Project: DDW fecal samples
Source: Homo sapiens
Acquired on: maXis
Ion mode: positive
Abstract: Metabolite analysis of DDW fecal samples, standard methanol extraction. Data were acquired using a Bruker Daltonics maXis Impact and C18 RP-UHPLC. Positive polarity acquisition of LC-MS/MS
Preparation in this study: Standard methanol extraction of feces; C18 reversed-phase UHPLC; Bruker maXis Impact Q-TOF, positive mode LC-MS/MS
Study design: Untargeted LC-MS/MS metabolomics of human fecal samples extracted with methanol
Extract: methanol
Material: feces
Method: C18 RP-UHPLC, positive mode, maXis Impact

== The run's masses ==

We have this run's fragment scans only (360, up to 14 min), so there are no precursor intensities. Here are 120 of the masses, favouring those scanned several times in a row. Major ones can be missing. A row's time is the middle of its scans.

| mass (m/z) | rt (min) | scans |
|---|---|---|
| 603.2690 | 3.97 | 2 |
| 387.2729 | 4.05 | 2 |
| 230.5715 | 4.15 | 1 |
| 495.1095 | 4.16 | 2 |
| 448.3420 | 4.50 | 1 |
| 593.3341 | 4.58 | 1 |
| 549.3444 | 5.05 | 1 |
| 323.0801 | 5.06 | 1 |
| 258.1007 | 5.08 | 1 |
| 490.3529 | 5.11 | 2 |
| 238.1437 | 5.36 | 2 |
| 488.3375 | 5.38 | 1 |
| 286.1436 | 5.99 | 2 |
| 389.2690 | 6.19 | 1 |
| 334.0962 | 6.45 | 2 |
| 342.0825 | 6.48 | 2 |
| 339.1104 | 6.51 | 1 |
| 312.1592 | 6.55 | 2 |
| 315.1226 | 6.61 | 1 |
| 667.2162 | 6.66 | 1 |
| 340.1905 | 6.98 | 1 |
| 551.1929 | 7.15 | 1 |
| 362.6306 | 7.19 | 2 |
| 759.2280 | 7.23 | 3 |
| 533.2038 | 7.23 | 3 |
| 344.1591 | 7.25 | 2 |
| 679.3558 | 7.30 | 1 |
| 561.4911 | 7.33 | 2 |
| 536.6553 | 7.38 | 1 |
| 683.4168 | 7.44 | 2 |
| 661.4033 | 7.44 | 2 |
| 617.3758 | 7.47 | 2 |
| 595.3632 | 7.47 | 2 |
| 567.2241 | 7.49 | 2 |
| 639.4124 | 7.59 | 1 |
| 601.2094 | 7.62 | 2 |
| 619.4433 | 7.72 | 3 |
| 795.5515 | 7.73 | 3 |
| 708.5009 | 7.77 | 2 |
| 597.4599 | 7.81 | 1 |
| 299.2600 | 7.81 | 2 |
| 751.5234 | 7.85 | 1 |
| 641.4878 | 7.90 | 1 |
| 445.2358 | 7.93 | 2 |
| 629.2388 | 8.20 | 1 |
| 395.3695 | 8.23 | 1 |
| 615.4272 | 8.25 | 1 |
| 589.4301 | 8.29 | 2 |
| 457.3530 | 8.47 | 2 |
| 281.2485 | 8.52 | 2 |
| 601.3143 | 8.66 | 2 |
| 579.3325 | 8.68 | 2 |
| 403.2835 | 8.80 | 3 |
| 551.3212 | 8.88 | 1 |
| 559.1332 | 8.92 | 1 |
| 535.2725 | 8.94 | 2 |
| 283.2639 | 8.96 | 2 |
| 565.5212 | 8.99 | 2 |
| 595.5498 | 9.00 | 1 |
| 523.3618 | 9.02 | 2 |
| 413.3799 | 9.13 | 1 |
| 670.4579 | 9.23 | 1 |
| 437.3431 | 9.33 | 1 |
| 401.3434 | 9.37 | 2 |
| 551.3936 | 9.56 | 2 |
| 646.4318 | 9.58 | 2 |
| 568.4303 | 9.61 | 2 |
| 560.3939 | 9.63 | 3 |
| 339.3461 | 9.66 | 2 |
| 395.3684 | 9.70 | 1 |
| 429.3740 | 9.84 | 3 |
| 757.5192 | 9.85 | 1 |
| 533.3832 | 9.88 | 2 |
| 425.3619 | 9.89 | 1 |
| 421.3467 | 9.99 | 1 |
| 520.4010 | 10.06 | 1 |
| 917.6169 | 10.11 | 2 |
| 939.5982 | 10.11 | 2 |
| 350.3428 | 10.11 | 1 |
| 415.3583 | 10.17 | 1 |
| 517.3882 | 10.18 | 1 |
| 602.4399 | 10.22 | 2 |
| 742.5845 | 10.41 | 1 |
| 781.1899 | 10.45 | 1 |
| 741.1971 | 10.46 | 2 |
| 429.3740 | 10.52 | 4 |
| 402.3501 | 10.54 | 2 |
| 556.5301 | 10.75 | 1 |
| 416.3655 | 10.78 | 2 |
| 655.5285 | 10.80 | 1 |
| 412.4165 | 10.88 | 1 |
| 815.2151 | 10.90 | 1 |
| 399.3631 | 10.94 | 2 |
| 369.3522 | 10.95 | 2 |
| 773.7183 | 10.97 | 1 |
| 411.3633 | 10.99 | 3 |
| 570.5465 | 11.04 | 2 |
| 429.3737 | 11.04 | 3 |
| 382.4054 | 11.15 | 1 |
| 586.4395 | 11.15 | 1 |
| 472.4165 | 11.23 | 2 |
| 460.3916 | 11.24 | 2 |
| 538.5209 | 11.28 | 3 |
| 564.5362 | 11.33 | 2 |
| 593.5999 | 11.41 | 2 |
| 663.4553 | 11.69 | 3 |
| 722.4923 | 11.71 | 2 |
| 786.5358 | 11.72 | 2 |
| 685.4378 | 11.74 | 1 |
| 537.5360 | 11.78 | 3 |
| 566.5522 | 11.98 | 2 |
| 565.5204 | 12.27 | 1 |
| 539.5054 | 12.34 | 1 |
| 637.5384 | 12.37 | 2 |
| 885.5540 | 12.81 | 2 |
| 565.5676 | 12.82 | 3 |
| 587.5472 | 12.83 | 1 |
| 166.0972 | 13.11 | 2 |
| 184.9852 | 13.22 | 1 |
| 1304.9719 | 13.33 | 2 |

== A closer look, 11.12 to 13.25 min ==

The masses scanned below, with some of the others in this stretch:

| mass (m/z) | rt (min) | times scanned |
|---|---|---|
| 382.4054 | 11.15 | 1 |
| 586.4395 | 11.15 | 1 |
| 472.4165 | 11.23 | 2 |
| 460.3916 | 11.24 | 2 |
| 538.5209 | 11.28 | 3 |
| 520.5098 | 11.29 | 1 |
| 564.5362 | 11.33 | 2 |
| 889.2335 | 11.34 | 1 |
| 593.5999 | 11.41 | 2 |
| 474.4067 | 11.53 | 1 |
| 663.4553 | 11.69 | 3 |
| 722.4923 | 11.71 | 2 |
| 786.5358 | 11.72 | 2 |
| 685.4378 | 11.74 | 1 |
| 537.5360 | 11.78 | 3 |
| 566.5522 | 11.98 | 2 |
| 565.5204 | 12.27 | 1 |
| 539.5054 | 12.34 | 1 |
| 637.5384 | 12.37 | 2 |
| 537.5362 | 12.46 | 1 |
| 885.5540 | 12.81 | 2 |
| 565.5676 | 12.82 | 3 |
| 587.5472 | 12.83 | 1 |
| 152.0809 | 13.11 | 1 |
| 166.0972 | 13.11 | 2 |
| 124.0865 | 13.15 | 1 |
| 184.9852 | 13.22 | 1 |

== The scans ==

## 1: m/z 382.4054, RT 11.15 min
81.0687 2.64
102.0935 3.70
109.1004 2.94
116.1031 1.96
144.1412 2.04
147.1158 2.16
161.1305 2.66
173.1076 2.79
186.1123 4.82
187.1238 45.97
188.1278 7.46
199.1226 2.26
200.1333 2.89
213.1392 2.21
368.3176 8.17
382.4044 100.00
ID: By mass alone: 173.1076 C11H13N2+, 109.1004 C8H13+. No confident formula. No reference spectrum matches.

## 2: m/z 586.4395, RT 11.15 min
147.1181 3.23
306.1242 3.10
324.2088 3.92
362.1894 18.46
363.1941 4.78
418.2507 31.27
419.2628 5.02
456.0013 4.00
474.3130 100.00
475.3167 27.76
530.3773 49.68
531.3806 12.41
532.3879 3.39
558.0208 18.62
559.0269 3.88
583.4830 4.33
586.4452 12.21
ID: Likely formula C36H60NO3P ([M+H]+, ion C36H61NO3P+). Likely class: Benzene and substituted derivatives.
Peak formulas, by exact mass:
- m/z 586.4452 C36H61NO3P+ precursor
- m/z 530.3773 C32H53NO3P+
- m/z 474.3130 C28H45NO3P+
- m/z 418.2507 C24H37NO3P+
- m/z 362.1894 C20H29NO3P+
Candidates for C36H60NO3P [M+H]+, with the chance of each:
- CCCCN(CCCC)P(=O)(Oc1ccc(C(C)(C)C)cc1C(C)(C)C)Oc1ccc(C(C)(C)C)cc1C(C)(C)C (in silico) 0.11
- CC(C)(C)c1cc(C(C)(C)C)c(OP(N)(=O)Oc2c(C(C)(C)C)cc(C(C)(C)C)cc2C(C)(C)C)c(C(C)(C)C)c1 (in silico) 0.03
- other 0.86

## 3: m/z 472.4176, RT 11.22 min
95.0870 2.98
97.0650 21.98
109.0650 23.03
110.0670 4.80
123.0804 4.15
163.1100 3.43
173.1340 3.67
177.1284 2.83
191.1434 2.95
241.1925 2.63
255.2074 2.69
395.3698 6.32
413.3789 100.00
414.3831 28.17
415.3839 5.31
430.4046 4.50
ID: Tentative formulas, best first: C31H54NO2+ 0.62. If right, neutral C31H53NO2, [M+H]+. If C31H54NO2+: assigned ions: 430.4046 C29H52NO+, 413.3789 C29H49O+, 123.0804 C8H11O+, 109.0650 C7H9O+, 97.0650 C6H9O+. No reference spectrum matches.

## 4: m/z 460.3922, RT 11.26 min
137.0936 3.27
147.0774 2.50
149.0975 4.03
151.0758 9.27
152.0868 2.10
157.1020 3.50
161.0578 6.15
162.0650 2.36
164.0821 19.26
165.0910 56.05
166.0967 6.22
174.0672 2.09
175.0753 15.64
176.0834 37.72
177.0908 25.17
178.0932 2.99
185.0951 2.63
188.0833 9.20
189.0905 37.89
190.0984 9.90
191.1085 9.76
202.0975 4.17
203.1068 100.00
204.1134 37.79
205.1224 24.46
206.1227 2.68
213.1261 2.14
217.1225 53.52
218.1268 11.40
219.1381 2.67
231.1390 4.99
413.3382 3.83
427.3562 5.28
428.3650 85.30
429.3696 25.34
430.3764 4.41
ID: Neutral losses: CH4O to 428.3650. Tentative formulas, best first: C28H50N3O2+ 0.08. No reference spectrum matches.

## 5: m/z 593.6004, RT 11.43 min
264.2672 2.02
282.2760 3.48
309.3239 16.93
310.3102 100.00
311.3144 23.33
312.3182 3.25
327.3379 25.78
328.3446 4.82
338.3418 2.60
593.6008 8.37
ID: [M+H]+ of C38H76N2O2; probably CCCCCCCCCCCCCCCCCC(=O)NCCNC(=O)CCCCCCCCCCCCCCCCC or a near isomer. Likely class: Fatty Acyls.
Peak formulas, by exact mass:
- m/z 593.6008 C38H77N2O2+ precursor
- m/z 327.3379 C20H43N2O+
- m/z 310.3102 C20H40NO+

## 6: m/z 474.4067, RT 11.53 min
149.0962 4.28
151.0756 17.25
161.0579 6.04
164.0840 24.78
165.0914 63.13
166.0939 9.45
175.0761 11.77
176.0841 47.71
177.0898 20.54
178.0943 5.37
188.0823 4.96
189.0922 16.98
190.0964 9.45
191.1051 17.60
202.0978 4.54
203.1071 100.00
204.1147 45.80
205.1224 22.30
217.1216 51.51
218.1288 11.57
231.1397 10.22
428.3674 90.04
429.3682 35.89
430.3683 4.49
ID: Tentative formulas, best first: C29H52N3O2+ 0.25. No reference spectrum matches.

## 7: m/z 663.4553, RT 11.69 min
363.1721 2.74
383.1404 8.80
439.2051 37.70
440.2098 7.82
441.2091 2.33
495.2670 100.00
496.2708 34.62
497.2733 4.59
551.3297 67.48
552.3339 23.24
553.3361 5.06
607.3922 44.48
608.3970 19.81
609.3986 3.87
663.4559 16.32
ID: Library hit: Tris(2,4-di-tert-butylphenyl)phosphate; C42H63O4P; [M+H]+; CC(C)(C)c1ccc(OP(=O)(Oc2ccc(C(C)(C)C)cc2C(C)(C)C)Oc2ccc(C(C)(C)C)cc2C(C)(C)C)c(C(C)(C)C)c1. Compound class: Organic phosphoric acids and derivatives.
Peak formulas, by exact mass:
- m/z 663.4559 C42H64O4P+ precursor
- m/z 607.3922 C38H56O4P+
- m/z 551.3297 C34H48O4P+
- m/z 495.2670 C30H40O4P+
- m/z 439.2051 C26H32O4P+
- m/z 383.1404 C22H24O4P+

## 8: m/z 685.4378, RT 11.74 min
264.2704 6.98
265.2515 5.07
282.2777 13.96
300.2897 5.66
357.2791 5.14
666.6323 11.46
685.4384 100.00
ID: Comes out with scan 7, and the two masses fit one molecule, C42H63O4P, as [M+H]+ there and [M+Na]+ here. The ion is then C42H63NaO4P+.

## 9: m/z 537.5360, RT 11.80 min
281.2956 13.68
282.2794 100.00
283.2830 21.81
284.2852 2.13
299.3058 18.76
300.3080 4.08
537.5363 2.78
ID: [M+H]+ of C34H68N2O2; a weak lead is N-[2-(hexadecanoylamino)ethyl]hexadecanamide, CCCCCCCCCCCCCCCC(=O)NCCNC(=O)CCCCCCCCCCCCCCC or something close to it. Likely class: Fatty Acyls.
Peak formulas, by exact mass:
- m/z 537.5363 C34H69N2O2+ precursor
- m/z 299.3058 C18H39N2O+
- m/z 282.2794 C18H36NO+
- m/z 281.2956 C18H37N2+

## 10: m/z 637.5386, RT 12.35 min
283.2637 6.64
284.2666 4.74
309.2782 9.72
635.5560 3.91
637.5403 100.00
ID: [M+Na]+ of C37H74O6; a weak lead is CCCCCCCCCCCCCCCC(=O)OCCOCCOCCOCCOCCCCCCCCCCCCC or something close to it. This ion alone may not settle the call.
Peak formulas, by exact mass:
- m/z 637.5403 C37H74NaO6+ precursor
- m/z 283.2637 C18H35O2+

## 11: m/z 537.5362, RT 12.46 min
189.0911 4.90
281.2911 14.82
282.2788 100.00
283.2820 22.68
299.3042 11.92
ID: [M+H]+ of C34H68N2O2; a weak lead is N-[2-(hexadecanoylamino)ethyl]hexadecanamide, CCCCCCCCCCCCCCCC(=O)NCCNC(=O)CCCCCCCCCCCCCCC or something close to it. Likely class: Fatty Acyls.
Peak formulas, by exact mass:
- m/z 299.3042 C18H39N2O+
- m/z 282.2788 C18H36NO+

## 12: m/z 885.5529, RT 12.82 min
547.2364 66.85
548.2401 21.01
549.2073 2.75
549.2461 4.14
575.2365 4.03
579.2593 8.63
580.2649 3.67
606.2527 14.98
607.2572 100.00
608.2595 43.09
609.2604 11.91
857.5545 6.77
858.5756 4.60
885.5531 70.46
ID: Likely formula C55H72N4O6 ([M+H]+, ion C55H73N4O6+). Likely class: Tetrapyrroles and derivatives.
Peak formulas, by exact mass:
- m/z 885.5531 C55H73N4O6+ precursor
- m/z 857.5545 C54H73N4O5+
- m/z 607.2572 C35H35N4O6+
- m/z 579.2593 C34H35N4O5+
- m/z 547.2364 C33H31N4O4+

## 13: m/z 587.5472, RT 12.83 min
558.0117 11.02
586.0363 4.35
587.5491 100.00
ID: The ion is C36H72N2NaO2+. This ion alone may not settle the call.

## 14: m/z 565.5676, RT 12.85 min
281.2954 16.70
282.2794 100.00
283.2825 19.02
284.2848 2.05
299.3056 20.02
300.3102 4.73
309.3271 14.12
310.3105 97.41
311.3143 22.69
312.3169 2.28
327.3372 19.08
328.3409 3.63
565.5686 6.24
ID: [M+H]+ of C36H72N2O2; probably N-[2-(hexadecanoylamino)ethyl]octadecanamide, CCCCCCCCCCCCCCCCCC(=O)NCCNC(=O)CCCCCCCCCCCCCCC or a near isomer. Likely class: Fatty Acyls.
Peak formulas, by exact mass:
- m/z 565.5686 C36H73N2O2+ precursor
- m/z 327.3372 C20H43N2O+
- m/z 310.3105 C20H40NO+
- m/z 309.3271 C20H41N2+
- m/z 299.3056 C18H39N2O+
- m/z 282.2794 C18H36NO+
- m/z 281.2954 C18H37N2+

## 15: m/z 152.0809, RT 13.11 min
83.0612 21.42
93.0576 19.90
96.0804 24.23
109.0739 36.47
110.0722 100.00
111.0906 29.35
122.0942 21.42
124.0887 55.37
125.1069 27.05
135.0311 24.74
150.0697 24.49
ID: Neutral losses: HNCO to 109.0739. By mass alone: 96.0804 C6H10N+, 83.0612 C4H7N2+. No confident formula. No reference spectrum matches.

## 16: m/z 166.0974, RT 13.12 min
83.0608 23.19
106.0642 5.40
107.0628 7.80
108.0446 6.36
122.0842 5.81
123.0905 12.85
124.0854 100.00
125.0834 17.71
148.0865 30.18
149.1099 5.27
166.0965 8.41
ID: The ion is C8H12N3O+. This scan alone may not settle the call. Much of the strong signal is not assigned to this ion.

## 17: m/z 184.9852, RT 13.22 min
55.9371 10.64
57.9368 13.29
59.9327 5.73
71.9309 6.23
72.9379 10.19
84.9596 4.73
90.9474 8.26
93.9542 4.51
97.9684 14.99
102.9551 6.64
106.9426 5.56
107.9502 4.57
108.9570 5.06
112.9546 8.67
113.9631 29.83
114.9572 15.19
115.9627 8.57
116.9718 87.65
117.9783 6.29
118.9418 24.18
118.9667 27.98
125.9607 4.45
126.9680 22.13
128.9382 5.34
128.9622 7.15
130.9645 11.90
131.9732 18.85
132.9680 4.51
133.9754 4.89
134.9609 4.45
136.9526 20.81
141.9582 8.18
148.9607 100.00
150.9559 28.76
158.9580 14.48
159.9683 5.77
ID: Reads as inorganic or metal-containing ion.

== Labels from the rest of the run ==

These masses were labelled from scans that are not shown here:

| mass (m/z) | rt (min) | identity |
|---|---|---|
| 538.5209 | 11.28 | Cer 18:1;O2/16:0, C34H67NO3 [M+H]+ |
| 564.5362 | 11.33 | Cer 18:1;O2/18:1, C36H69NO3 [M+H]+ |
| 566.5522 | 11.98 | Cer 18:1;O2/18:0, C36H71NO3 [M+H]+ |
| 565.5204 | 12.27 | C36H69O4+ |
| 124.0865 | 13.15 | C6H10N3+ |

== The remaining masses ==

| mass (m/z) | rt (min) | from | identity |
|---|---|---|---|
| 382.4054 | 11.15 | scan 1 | unknown |
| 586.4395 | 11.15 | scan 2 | probably C36H60NO3P [M+H]+ |
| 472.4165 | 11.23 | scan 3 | unknown |
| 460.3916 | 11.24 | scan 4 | unknown |
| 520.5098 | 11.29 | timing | probably [M+H-H2O]+ of the molecule that gives 538.5209 (Cer 18:1;O2/16:0) |
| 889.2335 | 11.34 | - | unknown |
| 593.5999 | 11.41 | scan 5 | likely CCCCCCCCCCCCCCCCCC(=O)NCCNC(=O)CCCCCCCCCCCCCCCCC or an isomer, C38H76N2O2 [M+H]+, usually a lab contaminant |
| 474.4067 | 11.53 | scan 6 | unknown |
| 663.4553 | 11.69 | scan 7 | putatively Tris(2,4-di-tert-butylphenyl)phosphate, C42H63O4P [M+H]+, usually a lab contaminant |
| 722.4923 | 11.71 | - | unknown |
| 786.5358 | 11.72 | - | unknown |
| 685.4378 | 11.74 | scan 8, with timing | probably [M+Na]+ of the molecule that gives 663.4553 (putatively Tris(2,4-di-tert-butylphenyl)phosphate), usually a lab contaminant |
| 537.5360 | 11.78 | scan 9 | tentatively N-[2-(hexadecanoylamino)ethyl]hexadecanamide or an isomer, C34H68N2O2 [M+H]+, usually a lab contaminant |
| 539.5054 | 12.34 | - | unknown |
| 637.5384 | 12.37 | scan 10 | tentatively CCCCCCCCCCCCCCCC(=O)OCCOCCOCCOCCOCCCCCCCCCCCCC or an isomer, C37H74O6 [M+Na]+, usually a lab contaminant |
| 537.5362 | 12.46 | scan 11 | tentatively N-[2-(hexadecanoylamino)ethyl]hexadecanamide or an isomer, C34H68N2O2 [M+H]+, usually a lab contaminant |
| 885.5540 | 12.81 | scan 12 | probably C55H72N4O6 [M+H]+ |
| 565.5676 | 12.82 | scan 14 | likely N-[2-(hexadecanoylamino)ethyl]octadecanamide or an isomer, C36H72N2O2 [M+H]+, usually a lab contaminant |
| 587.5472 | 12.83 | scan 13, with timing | probably [M+Na]+ of the molecule that gives 565.5676 (likely N-[2-(hexadecanoylamino)ethyl]octadecanamide or an isomer), usually a lab contaminant |
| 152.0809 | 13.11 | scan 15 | unknown |
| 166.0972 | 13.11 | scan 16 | probably C8H12N3O+ (the spectrum may be mixed) |
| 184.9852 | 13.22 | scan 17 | probably an inorganic or metal-containing ion |

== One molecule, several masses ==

- At 11.28 min, 2 masses probably come from one molecule, Cer 18:1;O2/16:0 (C34H67NO3): 538.5209 [M+H]+ and 520.5098 [M+H-H2O]+.
- At 11.69 min, 2 masses probably come from one molecule, putatively Tris(2,4-di-tert-butylphenyl)phosphate (C42H63O4P), usually a lab contaminant: 663.4553 [M+H]+ and 685.4378 [M+Na]+.
- At 12.82 min, 2 masses probably come from one molecule, likely N-[2-(hexadecanoylamino)ethyl]octadecanamide or an isomer (C36H72N2O2), usually a lab contaminant: 565.5676 [M+H]+ and 587.5472 [M+Na]+.